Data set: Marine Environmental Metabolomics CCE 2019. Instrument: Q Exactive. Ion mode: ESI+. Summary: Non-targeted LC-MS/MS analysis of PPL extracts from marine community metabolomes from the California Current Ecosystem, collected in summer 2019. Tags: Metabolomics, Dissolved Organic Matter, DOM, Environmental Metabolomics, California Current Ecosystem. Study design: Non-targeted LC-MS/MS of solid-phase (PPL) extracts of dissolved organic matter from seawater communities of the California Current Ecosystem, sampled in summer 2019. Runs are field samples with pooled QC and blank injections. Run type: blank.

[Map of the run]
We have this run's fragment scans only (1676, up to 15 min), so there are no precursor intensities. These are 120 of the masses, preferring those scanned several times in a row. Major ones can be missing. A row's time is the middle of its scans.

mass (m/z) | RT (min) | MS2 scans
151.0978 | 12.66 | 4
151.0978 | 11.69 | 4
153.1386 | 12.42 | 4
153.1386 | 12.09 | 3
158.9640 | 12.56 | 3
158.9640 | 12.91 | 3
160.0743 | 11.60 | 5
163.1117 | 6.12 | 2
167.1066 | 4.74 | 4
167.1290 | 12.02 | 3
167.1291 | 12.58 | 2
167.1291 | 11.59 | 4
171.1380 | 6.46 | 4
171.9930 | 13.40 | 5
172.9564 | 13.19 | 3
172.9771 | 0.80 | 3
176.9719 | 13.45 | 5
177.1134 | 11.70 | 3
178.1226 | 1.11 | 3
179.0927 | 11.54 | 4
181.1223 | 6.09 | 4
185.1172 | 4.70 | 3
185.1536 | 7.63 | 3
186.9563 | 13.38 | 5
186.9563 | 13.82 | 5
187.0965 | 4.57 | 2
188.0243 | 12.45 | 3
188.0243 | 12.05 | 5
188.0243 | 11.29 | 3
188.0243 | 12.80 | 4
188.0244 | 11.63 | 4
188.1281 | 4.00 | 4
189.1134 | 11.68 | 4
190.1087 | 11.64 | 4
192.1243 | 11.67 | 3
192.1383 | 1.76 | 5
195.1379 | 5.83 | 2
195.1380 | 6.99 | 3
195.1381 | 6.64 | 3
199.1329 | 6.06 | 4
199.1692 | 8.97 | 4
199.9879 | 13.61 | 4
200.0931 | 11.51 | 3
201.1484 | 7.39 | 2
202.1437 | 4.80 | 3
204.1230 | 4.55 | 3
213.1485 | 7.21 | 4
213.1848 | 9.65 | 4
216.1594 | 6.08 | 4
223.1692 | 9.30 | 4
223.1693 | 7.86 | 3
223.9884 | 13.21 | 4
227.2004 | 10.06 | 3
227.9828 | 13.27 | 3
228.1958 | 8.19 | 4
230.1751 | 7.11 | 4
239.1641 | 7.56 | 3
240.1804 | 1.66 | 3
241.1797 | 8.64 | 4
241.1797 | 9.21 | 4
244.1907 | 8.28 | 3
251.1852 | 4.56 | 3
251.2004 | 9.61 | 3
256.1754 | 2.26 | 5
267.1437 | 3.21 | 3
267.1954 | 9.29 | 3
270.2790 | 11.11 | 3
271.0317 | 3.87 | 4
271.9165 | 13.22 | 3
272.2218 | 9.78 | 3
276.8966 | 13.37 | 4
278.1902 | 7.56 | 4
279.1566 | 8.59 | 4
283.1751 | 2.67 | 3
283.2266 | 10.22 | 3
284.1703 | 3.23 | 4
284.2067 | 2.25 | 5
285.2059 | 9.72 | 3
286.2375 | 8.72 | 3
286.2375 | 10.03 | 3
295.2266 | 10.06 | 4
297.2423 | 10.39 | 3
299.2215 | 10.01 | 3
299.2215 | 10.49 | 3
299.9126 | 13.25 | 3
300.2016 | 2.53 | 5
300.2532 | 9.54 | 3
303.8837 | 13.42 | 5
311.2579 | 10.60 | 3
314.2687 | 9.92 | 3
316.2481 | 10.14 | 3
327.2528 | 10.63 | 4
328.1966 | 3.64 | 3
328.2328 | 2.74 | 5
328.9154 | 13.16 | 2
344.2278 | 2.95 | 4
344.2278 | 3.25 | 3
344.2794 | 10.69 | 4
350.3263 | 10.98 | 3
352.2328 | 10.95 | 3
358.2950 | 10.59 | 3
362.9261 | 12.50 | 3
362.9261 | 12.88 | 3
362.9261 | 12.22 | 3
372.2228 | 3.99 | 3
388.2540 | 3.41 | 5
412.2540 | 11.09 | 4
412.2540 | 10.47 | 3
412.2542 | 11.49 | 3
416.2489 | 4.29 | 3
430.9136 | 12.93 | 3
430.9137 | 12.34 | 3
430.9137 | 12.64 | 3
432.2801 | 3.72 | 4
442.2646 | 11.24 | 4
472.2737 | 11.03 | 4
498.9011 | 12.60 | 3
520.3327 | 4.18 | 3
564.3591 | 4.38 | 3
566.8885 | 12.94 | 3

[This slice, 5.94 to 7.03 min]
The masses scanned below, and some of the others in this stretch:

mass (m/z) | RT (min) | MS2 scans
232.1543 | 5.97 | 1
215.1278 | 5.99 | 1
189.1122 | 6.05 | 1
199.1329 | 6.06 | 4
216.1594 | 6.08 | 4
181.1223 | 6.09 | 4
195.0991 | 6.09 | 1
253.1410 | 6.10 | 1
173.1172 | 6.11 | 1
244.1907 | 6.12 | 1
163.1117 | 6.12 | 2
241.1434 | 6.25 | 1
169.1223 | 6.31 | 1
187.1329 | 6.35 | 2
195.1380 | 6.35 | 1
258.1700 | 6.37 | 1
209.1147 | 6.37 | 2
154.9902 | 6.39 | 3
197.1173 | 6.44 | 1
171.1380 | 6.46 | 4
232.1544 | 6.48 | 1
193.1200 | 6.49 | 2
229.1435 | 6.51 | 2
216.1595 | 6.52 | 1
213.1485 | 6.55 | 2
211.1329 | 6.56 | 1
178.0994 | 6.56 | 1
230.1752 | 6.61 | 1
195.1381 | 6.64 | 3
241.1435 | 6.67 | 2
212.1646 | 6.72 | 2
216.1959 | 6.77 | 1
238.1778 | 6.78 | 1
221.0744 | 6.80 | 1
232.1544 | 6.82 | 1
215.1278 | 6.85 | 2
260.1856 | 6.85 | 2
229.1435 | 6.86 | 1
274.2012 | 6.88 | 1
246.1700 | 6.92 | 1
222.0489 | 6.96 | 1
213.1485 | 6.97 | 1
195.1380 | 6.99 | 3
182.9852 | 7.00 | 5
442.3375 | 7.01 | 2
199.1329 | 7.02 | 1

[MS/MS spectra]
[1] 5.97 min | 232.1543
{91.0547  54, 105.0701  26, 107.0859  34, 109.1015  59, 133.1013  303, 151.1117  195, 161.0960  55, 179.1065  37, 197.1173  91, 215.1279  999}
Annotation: Composition C11H22NO4+; not identified further.
Annotated peaks:
91.0547 C7H7+
109.1015 C8H13+
133.1013 C10H13+
151.1117 C10H15O+
161.0960 C11H13O+
197.1173 C11H17O3+ (loss of H2O + NH3)
215.1279 C11H19O4+ (loss of NH3)

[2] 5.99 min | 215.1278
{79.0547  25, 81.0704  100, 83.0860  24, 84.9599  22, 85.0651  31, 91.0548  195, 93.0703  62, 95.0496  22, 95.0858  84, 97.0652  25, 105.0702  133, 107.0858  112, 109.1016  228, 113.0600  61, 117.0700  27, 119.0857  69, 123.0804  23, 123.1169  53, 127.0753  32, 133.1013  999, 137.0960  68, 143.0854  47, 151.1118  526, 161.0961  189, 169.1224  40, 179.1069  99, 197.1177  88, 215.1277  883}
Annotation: Composition C11H19O4+; not identified further.
Annotated peaks:
81.0704 C6H9+
91.0548 C7H7+
93.0703 C7H9+
95.0858 C7H11+
105.0702 C8H9+
107.0858 C8H11+
109.1016 C8H13+
113.0600 C6H9O2+
119.0857 C9H11+
123.1169 C9H15+ (loss of C2H4O4)
133.1013 C10H13+
137.0960 C9H13O+ (loss of C2H6O3)
143.0854 C11H11+
151.1118 C10H15O+ (loss of CH2O2 + H2O)
161.0961 C11H13O+ (loss of 3 H2O)
169.1224 C10H17O2+ (loss of CH2O2)
179.1069 C11H15O2+ (loss of 2 H2O)
197.1177 C11H17O3+ (loss of H2O)
215.1277 C11H19O4+ precursor

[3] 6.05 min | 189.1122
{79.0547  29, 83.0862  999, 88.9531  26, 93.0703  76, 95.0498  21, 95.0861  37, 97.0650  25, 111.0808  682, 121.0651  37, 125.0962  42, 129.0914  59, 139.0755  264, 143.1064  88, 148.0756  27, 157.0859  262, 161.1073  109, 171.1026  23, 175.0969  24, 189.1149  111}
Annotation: Tentatively Suberic acid monomethyl ester, COC(=O)CCCCCCC(=O)O (C9H16O4, [M+H]+).
Annotated peaks:
83.0862 C6H11+
93.0703 C7H9+
111.0808 C7H11O+ (loss of C2H6O3)
125.0962 C8H13O+ (loss of CH2O2 + H2O)
129.0914 C7H13O2+ (loss of C2H4O2)
139.0755 C8H11O2+
143.1064 C8H15O2+ (loss of CH2O2)
157.0859 C8H13O3+ (loss of CH4O)
189.1149 C9H17O4+ precursor
Possible structures for C9H16O4 [M+H]+ (probability):
0.58 Suberic acid monomethyl ester, COC(=O)CCCCCCC(=O)O
0.10 Azelaic acid, O=C(O)CCCCCCCC(=O)O
0.32 something else

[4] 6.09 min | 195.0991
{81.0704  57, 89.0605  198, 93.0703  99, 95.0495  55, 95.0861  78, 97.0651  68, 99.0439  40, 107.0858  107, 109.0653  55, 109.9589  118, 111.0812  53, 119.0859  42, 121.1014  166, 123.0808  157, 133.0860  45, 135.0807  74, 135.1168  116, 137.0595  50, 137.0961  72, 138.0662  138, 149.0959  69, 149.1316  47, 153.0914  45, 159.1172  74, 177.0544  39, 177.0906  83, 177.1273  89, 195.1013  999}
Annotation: Ion C9H16NaO3+, likely [M+Na]+ of C9H16O3; structure open. This ion alone may not settle the call.
Annotated peaks:
81.0704 C6H9+
89.0605 C4H9O2+
93.0703 C7H9+
95.0495 C6H7O+
95.0861 C7H11+
97.0651 C6H9O+ (loss of C3H7NaO2)
99.0439 C5H7O2+ (loss of C4H9NaO)
107.0858 C8H11+
109.0653 C7H9O+
111.0812 C7H11O+ (loss of C2H5NaO2)
119.0859 C9H11+
121.1014 C9H13+
123.0808 C8H11O+
133.0860 C6H13O3+ (loss of C3H3Na)
135.0807 C9H11O+
137.0961 C9H13O+
153.0914 C9H13O2+
195.1013 C9H16NaO3+ precursor

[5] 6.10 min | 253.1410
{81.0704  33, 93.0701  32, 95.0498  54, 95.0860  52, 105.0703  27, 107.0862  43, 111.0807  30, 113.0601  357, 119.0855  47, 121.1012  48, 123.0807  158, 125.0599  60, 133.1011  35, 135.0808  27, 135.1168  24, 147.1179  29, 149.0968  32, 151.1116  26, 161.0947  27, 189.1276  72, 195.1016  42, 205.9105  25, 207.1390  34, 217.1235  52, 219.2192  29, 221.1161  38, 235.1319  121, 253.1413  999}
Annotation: Tentative composition C12H22NaO4+. This spectrum alone may not be enough to confirm it.
Annotated peaks:
81.0704 C6H9+
93.0701 C7H9+
95.0498 C6H7O+
95.0860 C7H11+
105.0703 C8H9+
107.0862 C8H11+
111.0807 C7H11O+
113.0601 C6H9O2+
119.0855 C9H11+
121.1012 C9H13+
123.0807 C8H11O+
125.0599 C7H9O2+
133.1011 C10H13+
135.0808 C9H11O+
135.1168 C10H15+
147.1179 C11H15+
149.0968 C10H13O+
151.1116 C10H15O+
161.0947 C9H14NaO+ (loss of C3H8O3)
221.1161 C11H18NaO3+ (loss of CH4O)
235.1319 C12H20NaO3+ (loss of H2O)
253.1413 C12H22NaO4+ precursor

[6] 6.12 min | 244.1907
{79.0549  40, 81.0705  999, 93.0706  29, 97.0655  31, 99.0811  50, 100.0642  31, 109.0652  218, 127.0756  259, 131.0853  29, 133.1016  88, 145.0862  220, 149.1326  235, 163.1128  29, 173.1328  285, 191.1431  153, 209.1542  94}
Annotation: Ion C13H26NO3+, likely [M+NH4]+ of C13H22O3; structure open.
Annotated peaks:
81.0705 C6H9+
99.0811 C6H11O+
109.0652 C7H9O+
127.0756 C7H11O2+
133.1016 C10H13+
145.0862 C7H13O3+ (loss of C6H13N)
149.1326 C11H17+
173.1328 C13H17+
191.1431 C13H19O+ (loss of 2 H2O + NH3)
209.1542 C13H21O2+ (loss of H2O + NH3)

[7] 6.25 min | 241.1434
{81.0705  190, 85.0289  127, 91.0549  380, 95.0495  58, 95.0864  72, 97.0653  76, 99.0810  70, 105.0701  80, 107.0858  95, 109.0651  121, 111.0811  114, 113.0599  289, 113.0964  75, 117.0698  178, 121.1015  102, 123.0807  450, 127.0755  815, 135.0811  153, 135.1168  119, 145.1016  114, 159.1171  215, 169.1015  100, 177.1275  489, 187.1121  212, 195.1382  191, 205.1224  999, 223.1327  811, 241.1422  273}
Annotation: Composition C13H21O4+; not identified further.
Annotated peaks:
81.0705 C6H9+
85.0289 C4H5O2+
91.0549 C7H7+
95.0495 C6H7O+
95.0864 C7H11+
97.0653 C6H9O+
99.0810 C6H11O+
105.0701 C8H9+
107.0858 C8H11+
109.0651 C7H9O+
111.0811 C7H11O+
113.0599 C6H9O2+
113.0964 C7H13O+
117.0698 C9H9+
121.1015 C9H13+
123.0807 C8H11O+
127.0755 C7H11O2+
135.0811 C9H11O+
135.1168 C10H15+
145.1016 C11H13+
159.1171 C12H15+
169.1015 C13H13+
177.1275 C12H17O+ (loss of CH2O2 + H2O)
187.1121 C13H15O+ (loss of 3 H2O)
195.1382 C12H19O2+ (loss of CH2O2)
205.1224 C13H17O2+ (loss of 2 H2O)
223.1327 C13H19O3+ (loss of H2O)
241.1422 C13H21O4+ precursor

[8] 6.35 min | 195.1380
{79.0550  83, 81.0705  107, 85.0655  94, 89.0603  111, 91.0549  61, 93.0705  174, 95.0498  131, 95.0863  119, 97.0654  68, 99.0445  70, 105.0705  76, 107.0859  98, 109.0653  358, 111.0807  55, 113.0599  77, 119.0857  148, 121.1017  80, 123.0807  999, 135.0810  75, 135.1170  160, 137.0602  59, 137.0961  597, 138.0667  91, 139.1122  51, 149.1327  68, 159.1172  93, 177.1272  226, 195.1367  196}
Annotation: Composition C12H19O2+; not identified further.
Annotated peaks:
79.0550 C6H7+
81.0705 C6H9+
85.0655 C5H9O+
91.0549 C7H7+
93.0705 C7H9+
95.0498 C6H7O+
95.0863 C7H11+
97.0654 C6H9O+ (loss of C6H10O)
99.0445 C5H7O2+ (loss of C7H12)
105.0705 C8H9+ (loss of C4H10O2)
107.0859 C8H11+ (loss of C4H8O2)
109.0653 C7H9O+ (loss of C5H10O)
111.0807 C7H11O+ (loss of C5H8O)
113.0599 C6H9O2+ (loss of C6H10)
119.0857 C9H11+ (loss of C3H8O2)
121.1017 C9H13+ (loss of C3H6O2)
123.0807 C8H11O+ (loss of C4H8O)
135.0810 C9H11O+ (loss of C3H8O)
135.1170 C10H15+ (loss of C2H4O2)
137.0602 C8H9O2+ (loss of C4H10)
137.0961 C9H13O+ (loss of C3H6O)
139.1122 C9H15O+ (loss of C3H4O)
149.1327 C11H17+ (loss of CH2O2)
159.1172 C12H15+ (loss of 2 H2O)
177.1272 C12H17O+ (loss of H2O)
195.1367 C12H19O2+ precursor

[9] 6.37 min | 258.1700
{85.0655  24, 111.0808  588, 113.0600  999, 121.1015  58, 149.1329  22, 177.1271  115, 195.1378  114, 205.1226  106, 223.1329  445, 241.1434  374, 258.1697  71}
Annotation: Ion C13H24NO4+, likely [M+NH4]+ of C13H20O4; structure open. Class: Lactones.
Annotated peaks:
111.0808 C7H11O+
113.0600 C6H9O2+
121.1015 C9H13+
177.1271 C12H17O+
195.1378 C12H19O2+ (loss of CH5NO2)
205.1226 C13H17O2+ (loss of 2 H2O + NH3)
223.1329 C13H19O3+ (loss of H2O + NH3)
241.1434 C13H21O4+ (loss of NH3)
258.1697 C13H24NO4+ precursor

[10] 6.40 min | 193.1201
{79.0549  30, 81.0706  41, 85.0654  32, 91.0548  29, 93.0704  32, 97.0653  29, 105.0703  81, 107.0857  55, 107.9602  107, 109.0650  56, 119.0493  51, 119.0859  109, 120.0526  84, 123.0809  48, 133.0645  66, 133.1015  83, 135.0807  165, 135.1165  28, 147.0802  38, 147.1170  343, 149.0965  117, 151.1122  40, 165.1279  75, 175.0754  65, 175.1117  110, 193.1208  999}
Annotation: Composition C10H18NaO2+; not identified further. This ion alone may not settle the call.

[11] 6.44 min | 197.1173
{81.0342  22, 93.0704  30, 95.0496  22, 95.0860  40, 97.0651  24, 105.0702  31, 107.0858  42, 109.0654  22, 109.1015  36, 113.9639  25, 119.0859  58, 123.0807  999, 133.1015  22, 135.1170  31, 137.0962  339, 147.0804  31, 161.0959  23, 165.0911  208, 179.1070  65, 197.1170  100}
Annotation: Composition C11H17O3+; not identified further.
Annotated peaks:
95.0860 C7H11+
107.0858 C8H11+ (loss of C3H6O3)
119.0859 C9H11+ (loss of C2H6O3)
123.0807 C8H11O+ (loss of C3H6O2)
137.0962 C9H13O+ (loss of C2H4O2)
165.0911 C10H13O2+ (loss of CH4O)
179.1070 C11H15O2+ (loss of H2O)
197.1170 C11H17O3+ precursor

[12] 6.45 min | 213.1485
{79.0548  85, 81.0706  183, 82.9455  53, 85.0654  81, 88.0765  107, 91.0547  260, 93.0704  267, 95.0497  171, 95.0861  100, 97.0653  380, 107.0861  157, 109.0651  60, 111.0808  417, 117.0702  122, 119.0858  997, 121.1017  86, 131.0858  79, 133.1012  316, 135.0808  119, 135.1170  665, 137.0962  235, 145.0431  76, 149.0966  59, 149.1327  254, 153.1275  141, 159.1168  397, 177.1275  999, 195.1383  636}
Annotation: Ion C12H21O3+, likely [M+H]+ of C12H20O3; structure open.
Annotated peaks:
79.0548 C6H7+
81.0706 C6H9+
85.0654 C5H9O+
91.0547 C7H7+
93.0704 C7H9+
95.0497 C6H7O+
95.0861 C7H11+
97.0653 C6H9O+
107.0861 C8H11+
109.0651 C7H9O+
111.0808 C7H11O+
117.0702 C9H9+
119.0858 C9H11+
121.1017 C9H13+ (loss of C3H8O3)
131.0858 C10H11+
133.1012 C10H13+
135.0808 C9H11O+
135.1170 C10H15+ (loss of C2H6O3)
137.0962 C9H13O+ (loss of C3H8O2)
149.0966 C10H13O+
149.1327 C11H17+ (loss of CH2O2 + H2O)
153.1275 C10H17O+ (loss of C2H4O2)
159.1168 C12H15+ (loss of 3 H2O)
177.1275 C12H17O+ (loss of 2 H2O)
195.1383 C12H19O2+ (loss of H2O)

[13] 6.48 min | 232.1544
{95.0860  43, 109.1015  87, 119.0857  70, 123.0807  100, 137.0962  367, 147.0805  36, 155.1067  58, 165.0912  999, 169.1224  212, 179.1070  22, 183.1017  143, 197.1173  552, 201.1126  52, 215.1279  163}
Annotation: Composition C11H22NO4+; not identified further.
Annotated peaks:
95.0860 C7H11+
109.1015 C8H13+
119.0857 C9H11+
123.0807 C8H11O+
137.0962 C9H13O+
155.1067 C9H15O2+ (loss of C2H7NO2)
165.0912 C10H13O2+
169.1224 C10H17O2+ (loss of CH5NO2)
183.1017 C10H15O3+
197.1173 C11H17O3+ (loss of H2O + NH3)
201.1126 C10H17O4+ (loss of CH5N)
215.1279 C11H19O4+ (loss of NH3)

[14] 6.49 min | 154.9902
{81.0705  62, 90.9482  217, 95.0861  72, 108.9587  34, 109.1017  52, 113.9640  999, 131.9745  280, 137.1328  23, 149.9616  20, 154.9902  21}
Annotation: Reads as iron adduct ion (FeC4H7N2O+).

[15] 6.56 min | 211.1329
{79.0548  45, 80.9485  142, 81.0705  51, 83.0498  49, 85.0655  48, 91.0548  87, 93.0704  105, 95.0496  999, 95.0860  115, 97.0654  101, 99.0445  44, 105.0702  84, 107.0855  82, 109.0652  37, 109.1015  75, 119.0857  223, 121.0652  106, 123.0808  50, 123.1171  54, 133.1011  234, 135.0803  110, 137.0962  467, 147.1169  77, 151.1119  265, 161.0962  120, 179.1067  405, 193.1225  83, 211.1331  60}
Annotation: Ion C12H19O3+, likely [M+H]+ of C12H18O3; structure open.
Annotated peaks:
79.0548 C6H7+
81.0705 C6H9+
83.0498 C5H7O+
85.0655 C5H9O+
91.0548 C7H7+
93.0704 C7H9+
95.0496 C6H7O+
95.0860 C7H11+
97.0654 C6H9O+
99.0445 C5H7O2+
105.0702 C8H9+
107.0855 C8H11+
109.1015 C8H13+
119.0857 C9H11+ (loss of C3H8O3)
121.0652 C8H9O+ (loss of C4H10O2)
123.0808 C8H11O+ (loss of C4H8O2)
123.1171 C9H15+ (loss of C3H4O3)
133.1011 C10H13+ (loss of C2H6O3)
135.0803 C9H11O+ (loss of C3H8O2)
137.0962 C9H13O+ (loss of C3H6O2)
147.1169 C11H15+ (loss of CH2O2 + H2O)
151.1119 C10H15O+ (loss of C2H4O2)
161.0962 C11H13O+
179.1067 C11H15O2+ (loss of CH4O)
193.1225 C12H17O2+ (loss of H2O)
211.1331 C12H19O3+ precursor

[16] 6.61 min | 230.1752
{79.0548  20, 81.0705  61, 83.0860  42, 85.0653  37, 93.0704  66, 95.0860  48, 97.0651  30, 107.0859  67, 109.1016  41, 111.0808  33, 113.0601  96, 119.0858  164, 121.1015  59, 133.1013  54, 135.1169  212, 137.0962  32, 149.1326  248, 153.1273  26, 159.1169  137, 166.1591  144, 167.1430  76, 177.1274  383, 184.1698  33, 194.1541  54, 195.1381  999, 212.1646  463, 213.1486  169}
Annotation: Elutes with scan 12, and together they fit one molecule, C12H20O3, as [M+H]+ there and [M+NH4]+ here. That would make the ion C12H24NO3+.
Annotated peaks:
81.0705 C6H9+
83.0860 C6H11+
93.0704 C7H9+
95.0860 C7H11+
107.0859 C8H11+
109.1016 C8H13+
113.0601 C6H9O2+
119.0858 C9H11+
121.1015 C9H13+
133.1013 C10H13+
135.1169 C10H15+
149.1326 C11H17+
159.1169 C12H15+
166.1591 C11H20N+ (loss of CH2O2 + H2O)
167.1430 C11H19O+ (loss of CH5NO2)
177.1274 C12H17O+ (loss of 2 H2O + NH3)
194.1541 C12H20NO+ (loss of 2 H2O)
195.1381 C12H19O2+ (loss of H2O + NH3)
212.1646 C12H22NO2+ (loss of H2O)
213.1486 C12H21O3+ (loss of NH3)

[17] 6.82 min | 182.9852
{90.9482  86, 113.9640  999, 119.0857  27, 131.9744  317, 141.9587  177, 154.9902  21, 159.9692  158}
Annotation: Likely inorganic or metal-containing ion.

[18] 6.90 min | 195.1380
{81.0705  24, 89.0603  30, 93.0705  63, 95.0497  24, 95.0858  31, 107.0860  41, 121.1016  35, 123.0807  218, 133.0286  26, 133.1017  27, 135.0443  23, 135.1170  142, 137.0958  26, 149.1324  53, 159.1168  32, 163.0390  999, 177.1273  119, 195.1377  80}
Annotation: Composition C12H19O2+; not identified further. Much of the strong signal is not assigned to this ion.

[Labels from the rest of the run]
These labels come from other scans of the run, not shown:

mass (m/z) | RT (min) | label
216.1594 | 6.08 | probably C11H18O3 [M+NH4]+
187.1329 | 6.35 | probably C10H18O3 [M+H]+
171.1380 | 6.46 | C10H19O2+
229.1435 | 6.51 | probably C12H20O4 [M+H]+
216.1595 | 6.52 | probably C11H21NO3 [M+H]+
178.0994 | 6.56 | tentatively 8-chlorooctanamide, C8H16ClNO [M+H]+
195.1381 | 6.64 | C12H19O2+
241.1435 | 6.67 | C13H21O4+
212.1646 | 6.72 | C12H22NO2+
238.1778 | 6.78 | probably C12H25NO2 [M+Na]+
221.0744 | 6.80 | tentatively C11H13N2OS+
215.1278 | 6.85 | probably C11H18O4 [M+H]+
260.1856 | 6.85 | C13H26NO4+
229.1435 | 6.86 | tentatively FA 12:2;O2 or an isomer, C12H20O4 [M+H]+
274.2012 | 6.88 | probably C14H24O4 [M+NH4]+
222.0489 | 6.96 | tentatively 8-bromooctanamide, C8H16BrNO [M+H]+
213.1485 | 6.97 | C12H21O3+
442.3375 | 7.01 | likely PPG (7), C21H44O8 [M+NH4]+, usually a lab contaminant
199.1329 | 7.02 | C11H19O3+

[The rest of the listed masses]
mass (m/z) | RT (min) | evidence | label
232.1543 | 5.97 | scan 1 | C11H22NO4+
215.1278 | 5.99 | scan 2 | C11H19O4+
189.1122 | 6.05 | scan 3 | tentatively Suberic acid monomethyl ester, C9H16O4 [M+H]+
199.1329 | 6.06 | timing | probably [M+H]+ of the molecule that gives 216.1594 (C11H18O3)
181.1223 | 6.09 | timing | probably [M+H-H2O]+ of the molecule that gives 216.1594 (C11H18O3)
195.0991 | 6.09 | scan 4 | probably C9H16O3 [M+Na]+
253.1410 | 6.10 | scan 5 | tentatively C12H22NaO4+
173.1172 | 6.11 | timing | probably [M+H]+ of the molecule that gives 195.0991 (C9H16O3)
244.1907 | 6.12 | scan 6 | probably C13H22O3 [M+NH4]+
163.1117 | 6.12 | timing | probably [M+H-2H2O]+ of the molecule that gives 216.1594 (C11H18O3)
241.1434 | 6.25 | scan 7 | C13H21O4+
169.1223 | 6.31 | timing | probably [M+H-H2O]+ of the molecule that gives 187.1329 (C10H18O3)
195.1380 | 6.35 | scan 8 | C12H19O2+
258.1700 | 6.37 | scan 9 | probably C13H20O4 [M+NH4]+
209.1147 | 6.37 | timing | probably [M+Na]+ of the molecule that gives 187.1329 (C10H18O3)
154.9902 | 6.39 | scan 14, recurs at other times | probably an iron adduct ion (perhaps background, or a peak's tail)
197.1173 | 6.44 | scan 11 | C11H17O3+
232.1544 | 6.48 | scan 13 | C11H22NO4+
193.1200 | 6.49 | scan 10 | probably C10H18NaO2+
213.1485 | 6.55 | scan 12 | probably C12H20O3 [M+H]+
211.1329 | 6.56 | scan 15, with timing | probably [M+H-H2O]+ of the molecule that gives 229.1435 (C12H20O4)
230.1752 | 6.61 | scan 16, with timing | probably [M+NH4]+ of the molecule that gives 213.1485 (C12H20O3)
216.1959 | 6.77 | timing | probably [M+H]+ of the molecule that gives 238.1778 (C12H25NO2)
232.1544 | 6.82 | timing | probably [M+NH4]+ of the molecule that gives 215.1278 (C11H18O4)
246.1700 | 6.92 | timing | probably [M+NH4]+ of the molecule that gives 229.1435 (tentatively FA 12:2;O2 or an isomer)
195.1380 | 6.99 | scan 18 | probably C12H19O2+ (the spectrum may be mixed)
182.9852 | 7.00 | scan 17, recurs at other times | probably an inorganic or metal-containing ion (perhaps background, or a peak's tail)

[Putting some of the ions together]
- At 6.08 min, 4 masses probably come from one molecule, C11H18O3: 216.1594 [M+NH4]+, 199.1329 [M+H]+, 181.1223 [M+H-H2O]+ and 163.1117 [M+H-2H2O]+.
- At 6.09 min, 2 masses probably come from one molecule, C9H16O3: 195.0991 [M+Na]+ and 173.1172 [M+H]+.
- At 6.35 min, 3 masses probably come from one molecule, C10H18O3: 187.1329 [M+H]+, 209.1147 [M+Na]+ and 169.1223 [M+H-H2O]+.
- At 6.51 min, 2 masses probably come from one molecule, C12H20O4: 229.1435 [M+H]+ and 211.1329 [M+H-H2O]+.
- At 6.55 min, 2 masses probably come from one molecule, C12H20O3: 213.1485 [M+H]+ and 230.1752 [M+NH4]+.
- At 6.78 min, 2 masses probably come from one molecule, C12H25NO2: 238.1778 [M+Na]+ and 216.1959 [M+H]+.
- At 6.85 min, 2 masses probably come from one molecule, C11H18O4: 215.1278 [M+H]+ and 232.1544 [M+NH4]+.
- At 6.86 min, 2 masses probably come from one molecule, tentatively FA 12:2;O2 or an isomer (C12H20O4): 229.1435 [M+H]+ and 246.1700 [M+NH4]+.